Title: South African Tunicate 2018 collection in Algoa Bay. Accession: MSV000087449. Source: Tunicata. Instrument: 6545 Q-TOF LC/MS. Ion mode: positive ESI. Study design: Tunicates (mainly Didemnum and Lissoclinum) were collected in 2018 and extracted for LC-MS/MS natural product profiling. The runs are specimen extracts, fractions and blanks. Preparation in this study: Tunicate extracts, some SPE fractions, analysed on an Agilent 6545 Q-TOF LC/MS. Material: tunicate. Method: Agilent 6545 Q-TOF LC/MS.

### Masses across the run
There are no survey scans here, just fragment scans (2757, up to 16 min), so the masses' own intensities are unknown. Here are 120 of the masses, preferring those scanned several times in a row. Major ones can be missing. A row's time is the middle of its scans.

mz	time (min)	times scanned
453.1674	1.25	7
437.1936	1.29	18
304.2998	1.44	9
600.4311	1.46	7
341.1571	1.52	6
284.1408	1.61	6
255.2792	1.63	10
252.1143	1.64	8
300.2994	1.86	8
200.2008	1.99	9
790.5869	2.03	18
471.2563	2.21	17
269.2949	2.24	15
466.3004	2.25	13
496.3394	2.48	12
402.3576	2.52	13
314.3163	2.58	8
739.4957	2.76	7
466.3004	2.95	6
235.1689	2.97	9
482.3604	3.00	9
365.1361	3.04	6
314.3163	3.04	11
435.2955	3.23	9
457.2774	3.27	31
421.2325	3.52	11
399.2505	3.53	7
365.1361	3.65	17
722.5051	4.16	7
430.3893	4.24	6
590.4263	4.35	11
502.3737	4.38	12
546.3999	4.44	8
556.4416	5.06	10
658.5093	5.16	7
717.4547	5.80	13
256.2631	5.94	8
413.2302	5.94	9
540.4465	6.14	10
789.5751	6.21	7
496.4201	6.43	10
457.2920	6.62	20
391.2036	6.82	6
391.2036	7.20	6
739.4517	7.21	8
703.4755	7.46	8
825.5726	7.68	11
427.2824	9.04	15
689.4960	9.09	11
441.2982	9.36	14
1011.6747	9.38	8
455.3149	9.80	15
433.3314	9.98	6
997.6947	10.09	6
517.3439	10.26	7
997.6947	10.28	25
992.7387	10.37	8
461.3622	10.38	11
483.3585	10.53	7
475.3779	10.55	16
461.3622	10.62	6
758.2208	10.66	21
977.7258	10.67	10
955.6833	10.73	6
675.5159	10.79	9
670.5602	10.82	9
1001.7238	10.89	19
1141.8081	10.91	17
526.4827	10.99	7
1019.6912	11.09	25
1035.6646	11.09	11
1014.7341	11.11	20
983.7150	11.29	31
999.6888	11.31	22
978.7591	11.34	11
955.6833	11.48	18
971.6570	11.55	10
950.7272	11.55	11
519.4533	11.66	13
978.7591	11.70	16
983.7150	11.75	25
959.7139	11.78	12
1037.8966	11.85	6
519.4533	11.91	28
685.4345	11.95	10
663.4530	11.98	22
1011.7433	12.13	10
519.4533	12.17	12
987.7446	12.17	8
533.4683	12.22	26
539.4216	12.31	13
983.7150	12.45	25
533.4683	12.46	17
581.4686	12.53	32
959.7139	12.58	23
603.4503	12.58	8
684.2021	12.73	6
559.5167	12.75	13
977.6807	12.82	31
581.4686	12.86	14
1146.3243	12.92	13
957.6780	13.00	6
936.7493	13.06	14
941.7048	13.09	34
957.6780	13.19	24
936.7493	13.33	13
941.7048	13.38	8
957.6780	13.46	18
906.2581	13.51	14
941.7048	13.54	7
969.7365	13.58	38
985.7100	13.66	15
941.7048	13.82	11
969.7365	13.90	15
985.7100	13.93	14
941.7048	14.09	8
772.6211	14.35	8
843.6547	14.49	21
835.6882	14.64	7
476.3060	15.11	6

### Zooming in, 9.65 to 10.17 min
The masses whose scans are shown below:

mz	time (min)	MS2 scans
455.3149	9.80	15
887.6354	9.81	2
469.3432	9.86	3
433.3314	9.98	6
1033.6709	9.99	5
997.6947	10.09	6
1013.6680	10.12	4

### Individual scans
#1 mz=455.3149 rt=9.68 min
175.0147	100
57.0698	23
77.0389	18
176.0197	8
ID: C27H44NaO4+; most likely C27H44O4 as [M+Na]+. No structure assigned. This ion alone may not settle the call.
Assigned peaks: 77.0389 = C6H5+ | 57.0698 = C4H9+

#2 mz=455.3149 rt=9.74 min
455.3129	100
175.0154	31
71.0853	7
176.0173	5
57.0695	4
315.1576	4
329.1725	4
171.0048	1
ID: Ion formula probably C27H44NaO4+. This ion alone may not settle the call.
Assigned peaks: 455.3129 = C27H44NaO4+ precursor | 329.1725 = C18H26NaO4+ loss of C9H18 | 315.1576 = C17H24NaO4+ loss of C10H20 | 71.0853 = C5H11+ | 57.0695 = C4H9+

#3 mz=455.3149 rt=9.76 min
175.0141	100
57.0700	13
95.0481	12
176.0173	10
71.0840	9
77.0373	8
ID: The ion is C27H44NaO4+. This ion alone may not settle the call.

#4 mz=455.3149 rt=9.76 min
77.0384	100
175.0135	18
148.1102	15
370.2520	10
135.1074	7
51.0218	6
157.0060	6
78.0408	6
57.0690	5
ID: [M+Na]+ of C27H44O4; a weak lead is 2-O-(6-methylheptyl) 1-O-undecyl benzene-1,2-dicarboxylate, CCCCCCCCCCCOC(=O)c1ccccc1C(=O)OCCCCCC(C)C or something close to it. This ion alone may not settle the call.
Assigned peaks: 77.0384 = C6H5+ | 57.0690 = C4H9+

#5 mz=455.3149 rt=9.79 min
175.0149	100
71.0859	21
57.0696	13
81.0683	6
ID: C27H44NaO4+; most likely C27H44O4 as [M+Na]+. No structure assigned. This ion alone may not settle the call.
Assigned peaks: 71.0859 = C5H11+ | 57.0696 = C4H9+

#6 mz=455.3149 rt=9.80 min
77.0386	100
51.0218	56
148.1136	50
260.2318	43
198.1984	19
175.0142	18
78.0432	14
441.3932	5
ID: Ion formula probably C27H44NaO4+. This ion alone may not settle the call.

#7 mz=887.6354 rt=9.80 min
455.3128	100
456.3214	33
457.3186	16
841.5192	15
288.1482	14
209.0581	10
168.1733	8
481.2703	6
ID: The ion is C54H88NaO8+.
Assigned peaks: 288.1482 = C19H21NaO+• | 209.0581 = C12H10NaO2+

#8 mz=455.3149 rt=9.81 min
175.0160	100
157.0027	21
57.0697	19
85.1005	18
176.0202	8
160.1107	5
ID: [M+Na]+ of C27H44O4; a weak lead is 2-O-(6-methylheptyl) 1-O-undecyl benzene-1,2-dicarboxylate, CCCCCCCCCCCOC(=O)c1ccccc1C(=O)OCCCCCC(C)C or something close to it. This ion alone may not settle the call.
Assigned peaks: 85.1005 = C6H13+ | 57.0697 = C4H9+

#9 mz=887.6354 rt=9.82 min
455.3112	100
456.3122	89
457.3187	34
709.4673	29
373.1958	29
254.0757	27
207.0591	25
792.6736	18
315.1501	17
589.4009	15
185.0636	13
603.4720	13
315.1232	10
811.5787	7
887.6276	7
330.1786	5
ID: Ion formula probably C54H88NaO8+. This scan alone may not settle the call.

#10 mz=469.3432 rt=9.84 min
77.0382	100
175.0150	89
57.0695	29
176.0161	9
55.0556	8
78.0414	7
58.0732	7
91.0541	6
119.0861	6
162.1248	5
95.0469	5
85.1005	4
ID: The ion is C27H50O4P+.
Assigned peaks: 175.0150 = C6H8O4P+ | 119.0861 = C9H11+ | 91.0541 = C7H7+ | 85.1005 = C6H13+ | 77.0382 = C6H5+ | 57.0695 = C4H9+

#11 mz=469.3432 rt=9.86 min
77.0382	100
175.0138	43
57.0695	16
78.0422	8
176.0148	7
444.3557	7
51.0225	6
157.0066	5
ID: C27H50O4P+; most likely C27H49O4P as [M+H]+. No structure assigned.
Assigned peaks: 77.0382 = C6H5+ | 57.0695 = C4H9+ | 51.0225 = C4H3+

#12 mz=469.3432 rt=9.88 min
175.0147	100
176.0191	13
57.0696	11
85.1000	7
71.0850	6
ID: Ion formula probably C27H50O4P+.
Assigned peaks: 175.0147 = C6H8O4P+ | 71.0850 = C5H11+ | 57.0696 = C4H9+

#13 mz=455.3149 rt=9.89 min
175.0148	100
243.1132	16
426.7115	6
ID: [M+Na]+ of C27H44O4; a weak lead is 2-O-(8-methylnonyl) 1-O-nonyl benzene-1,2-dicarboxylate, CCCCCCCCCOC(=O)c1ccccc1C(=O)OCCCCCCCC(C)C or something close to it. Likely class: Benzene and substituted derivatives. This ion alone may not settle the call.

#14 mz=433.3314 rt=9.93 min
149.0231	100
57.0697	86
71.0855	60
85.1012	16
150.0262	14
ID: C27H45O4+; most likely C27H44O4 as [M+H]+. No structure assigned.
Assigned peaks: 149.0231 = C8H5O3+ | 85.1012 = C6H13+ | 71.0855 = C5H11+ | 57.0697 = C4H9+
Chance of each structure for C27H44O4 [M+H]+: 14% CC(C)CCCCCCCOC(=O)c1ccccc1C(=O)OCCCCCCC(C)C | 9% 2-O-decyl 1-O-nonyl benzene-1,2-dicarboxylate, CCCCCCCCCCOC(=O)c1ccccc1C(=O)OCCCCCCCCC | 77% other

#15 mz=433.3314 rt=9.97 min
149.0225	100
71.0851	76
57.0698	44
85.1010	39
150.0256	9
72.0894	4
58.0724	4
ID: C27H45O4+; most likely C27H44O4 as [M+H]+. No structure assigned.
Assigned peaks: 149.0225 = C8H5O3+ | 85.1010 = C6H13+ | 71.0851 = C5H11+ | 57.0698 = C4H9+
Chance of each structure for C27H44O4 [M+H]+: 14% CC(C)CCCCCCCOC(=O)c1ccccc1C(=O)OCCCCCCC(C)C | 9% 2-O-decyl 1-O-nonyl benzene-1,2-dicarboxylate, CCCCCCCCCCOC(=O)c1ccccc1C(=O)OCCCCCCCCC | 77% other

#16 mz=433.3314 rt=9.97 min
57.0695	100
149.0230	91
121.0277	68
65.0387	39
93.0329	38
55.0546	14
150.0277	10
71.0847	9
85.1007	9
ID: C27H45O4+; most likely C27H44O4 as [M+H]+. No structure assigned.
Assigned peaks: 149.0230 = C8H5O3+ | 121.0277 = C7H5O2+ | 93.0329 = C6H5O+ | 85.1007 = C6H13+ | 71.0847 = C5H11+ | 65.0387 = C5H5+ | 57.0695 = C4H9+ | 55.0546 = C4H7+
Chance of each structure for C27H44O4 [M+H]+: 17% CC(C)CCCCCCCCOC(=O)c1ccccc1C(=O)OCCCCCC(C)C | 14% CC(C)CCCCCCCOC(=O)c1ccccc1C(=O)OCCCCCCC(C)C | 10% 2-O-decyl 1-O-nonyl benzene-1,2-dicarboxylate, CCCCCCCCCCOC(=O)c1ccccc1C(=O)OCCCCCCCCC | 5% 2-O-(8-methylnonyl) 1-O-nonyl benzene-1,2-dicarboxylate, CCCCCCCCCOC(=O)c1ccccc1C(=O)OCCCCCCCC(C)C | 54% other

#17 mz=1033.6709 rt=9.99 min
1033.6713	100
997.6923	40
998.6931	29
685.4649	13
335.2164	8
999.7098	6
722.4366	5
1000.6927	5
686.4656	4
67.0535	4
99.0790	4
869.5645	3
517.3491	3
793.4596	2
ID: Losses from the precursor: HCl to 997.6923. By mass alone: 67.0535 C5H7+.

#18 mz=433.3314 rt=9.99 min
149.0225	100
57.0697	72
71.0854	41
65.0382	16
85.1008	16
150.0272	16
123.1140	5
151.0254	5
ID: C27H45O4+; most likely C27H44O4 as [M+H]+. No structure assigned.
Assigned peaks: 149.0225 = C8H5O3+ | 85.1008 = C6H13+ | 71.0854 = C5H11+ | 65.0382 = C5H5+ | 57.0697 = C4H9+
Chance of each structure for C27H44O4 [M+H]+: 14% CC(C)CCCCCCCOC(=O)c1ccccc1C(=O)OCCCCCCC(C)C | 9% 2-O-decyl 1-O-nonyl benzene-1,2-dicarboxylate, CCCCCCCCCCOC(=O)c1ccccc1C(=O)OCCCCCCCCC | 77% other

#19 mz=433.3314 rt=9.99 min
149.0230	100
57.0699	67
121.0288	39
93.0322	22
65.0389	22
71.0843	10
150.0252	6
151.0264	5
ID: C27H45O4+; most likely C27H44O4 as [M+H]+. No structure assigned.
Assigned peaks: 149.0230 = C8H5O3+ | 121.0288 = C7H5O2+ | 65.0389 = C5H5+ | 57.0699 = C4H9+
Chance of each structure for C27H44O4 [M+H]+: 17% CC(C)CCCCCCCCOC(=O)c1ccccc1C(=O)OCCCCCC(C)C | 14% CC(C)CCCCCCCOC(=O)c1ccccc1C(=O)OCCCCCCC(C)C | 10% 2-O-decyl 1-O-nonyl benzene-1,2-dicarboxylate, CCCCCCCCCCOC(=O)c1ccccc1C(=O)OCCCCCCCCC | 5% 2-O-(8-methylnonyl) 1-O-nonyl benzene-1,2-dicarboxylate, CCCCCCCCCOC(=O)c1ccccc1C(=O)OCCCCCCCC(C)C | 54% other

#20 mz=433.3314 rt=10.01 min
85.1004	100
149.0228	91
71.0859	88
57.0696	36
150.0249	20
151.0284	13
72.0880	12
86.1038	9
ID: C27H45O4+; most likely C27H44O4 as [M+H]+. No structure assigned.
Assigned peaks: 149.0228 = C8H5O3+ | 85.1004 = C6H13+ | 71.0859 = C5H11+ | 57.0696 = C4H9+
Chance of each structure for C27H44O4 [M+H]+: 14% CC(C)CCCCCCCOC(=O)c1ccccc1C(=O)OCCCCCCC(C)C | 9% 2-O-decyl 1-O-nonyl benzene-1,2-dicarboxylate, CCCCCCCCCCOC(=O)c1ccccc1C(=O)OCCCCCCCCC | 77% other

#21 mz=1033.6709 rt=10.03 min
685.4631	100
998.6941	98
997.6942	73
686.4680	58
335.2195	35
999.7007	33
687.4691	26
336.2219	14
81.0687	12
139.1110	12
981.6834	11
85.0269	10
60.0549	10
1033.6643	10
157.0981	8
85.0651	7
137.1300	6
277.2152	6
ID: Losses from the precursor: HCl to 997.6942. By mass alone: 85.0651 C5H9O+.

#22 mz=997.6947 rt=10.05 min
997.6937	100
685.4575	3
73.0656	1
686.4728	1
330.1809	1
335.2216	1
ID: Ion formula probably C57H98NaO12+. This scan alone may not settle the call.
Assigned peaks: 997.6937 = C57H98NaO12+ precursor | 335.2216 = C20H31O4+ | 73.0656 = C4H9O+

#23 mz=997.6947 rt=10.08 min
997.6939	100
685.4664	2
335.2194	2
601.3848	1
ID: Ion formula probably C57H98NaO12+.
Assigned peaks: 997.6939 = C57H98NaO12+ precursor | 335.2194 = C18H32NaO4+

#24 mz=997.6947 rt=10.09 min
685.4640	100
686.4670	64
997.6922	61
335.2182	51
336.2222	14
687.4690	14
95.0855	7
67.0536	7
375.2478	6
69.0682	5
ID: Ion formula probably C57H98NaO12+.
Assigned peaks: 997.6922 = C57H98NaO12+ precursor | 335.2182 = C18H32NaO4+ | 95.0855 = C7H11+ | 67.0536 = C5H7+

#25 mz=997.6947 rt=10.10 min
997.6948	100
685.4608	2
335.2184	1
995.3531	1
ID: Ion formula probably C57H98NaO12+.
Assigned peaks: 997.6948 = C57H98NaO12+ precursor | 685.4608 = C39H66NaO8+ | 335.2184 = C18H32NaO4+

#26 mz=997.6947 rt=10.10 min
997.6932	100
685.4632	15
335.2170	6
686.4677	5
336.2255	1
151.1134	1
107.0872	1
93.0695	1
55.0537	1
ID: Ion formula probably C57H98NaO12+.
Assigned peaks: 997.6932 = C57H98NaO12+ precursor | 93.0695 = C7H9+ | 55.0537 = C4H7+

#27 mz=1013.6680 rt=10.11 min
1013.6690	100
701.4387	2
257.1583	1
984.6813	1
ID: Ion formula probably C57H98KO12+.
Assigned peaks: 1013.6690 = C57H98KO12+ precursor | 701.4387 = C39H66KO8+

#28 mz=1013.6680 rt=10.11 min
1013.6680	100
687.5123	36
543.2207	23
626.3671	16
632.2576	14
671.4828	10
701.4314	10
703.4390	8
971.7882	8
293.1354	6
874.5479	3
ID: Ion formula probably C57H98KO12+.
Assigned peaks: 1013.6680 = C57H98KO12+ precursor | 687.5123 = C44H72KO3+ | 632.2576 = C31H45KO11+• | 626.3671 = C33H54O11+•

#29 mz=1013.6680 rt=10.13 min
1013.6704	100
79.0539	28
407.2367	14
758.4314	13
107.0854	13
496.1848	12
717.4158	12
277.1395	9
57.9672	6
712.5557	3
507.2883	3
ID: Ion formula probably C57H98KO12+.
Assigned peaks: 1013.6704 = C57H98KO12+ precursor | 717.4158 = C35H66KO12+ | 712.5557 = C47H77KO2+• | 496.1848 = C26H33KO7+• | 107.0854 = C8H11+ | 79.0539 = C6H7+

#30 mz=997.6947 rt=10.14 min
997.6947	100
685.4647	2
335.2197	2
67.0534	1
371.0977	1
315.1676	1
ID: Ion formula probably C57H98NaO12+.
Assigned peaks: 997.6947 = C57H98NaO12+ precursor | 371.0977 = C16H19O10+ | 67.0534 = C5H7+

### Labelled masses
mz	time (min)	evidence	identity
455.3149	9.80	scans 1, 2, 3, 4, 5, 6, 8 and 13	tentatively 2-O-(6-methylheptyl) 1-O-undecyl benzene-1,2-dicarboxylate or an isomer, C27H44O4 [M+Na]+, usually a lab contaminant
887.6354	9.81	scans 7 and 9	C54H88NaO8+
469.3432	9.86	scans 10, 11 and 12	probably C27H49O4P [M+H]+
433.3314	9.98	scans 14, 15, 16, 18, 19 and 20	probably C27H44O4 [M+H]+
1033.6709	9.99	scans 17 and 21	no label
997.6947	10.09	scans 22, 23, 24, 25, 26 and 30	tentatively C57H98NaO12+
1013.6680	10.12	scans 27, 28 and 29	tentatively C57H98KO12+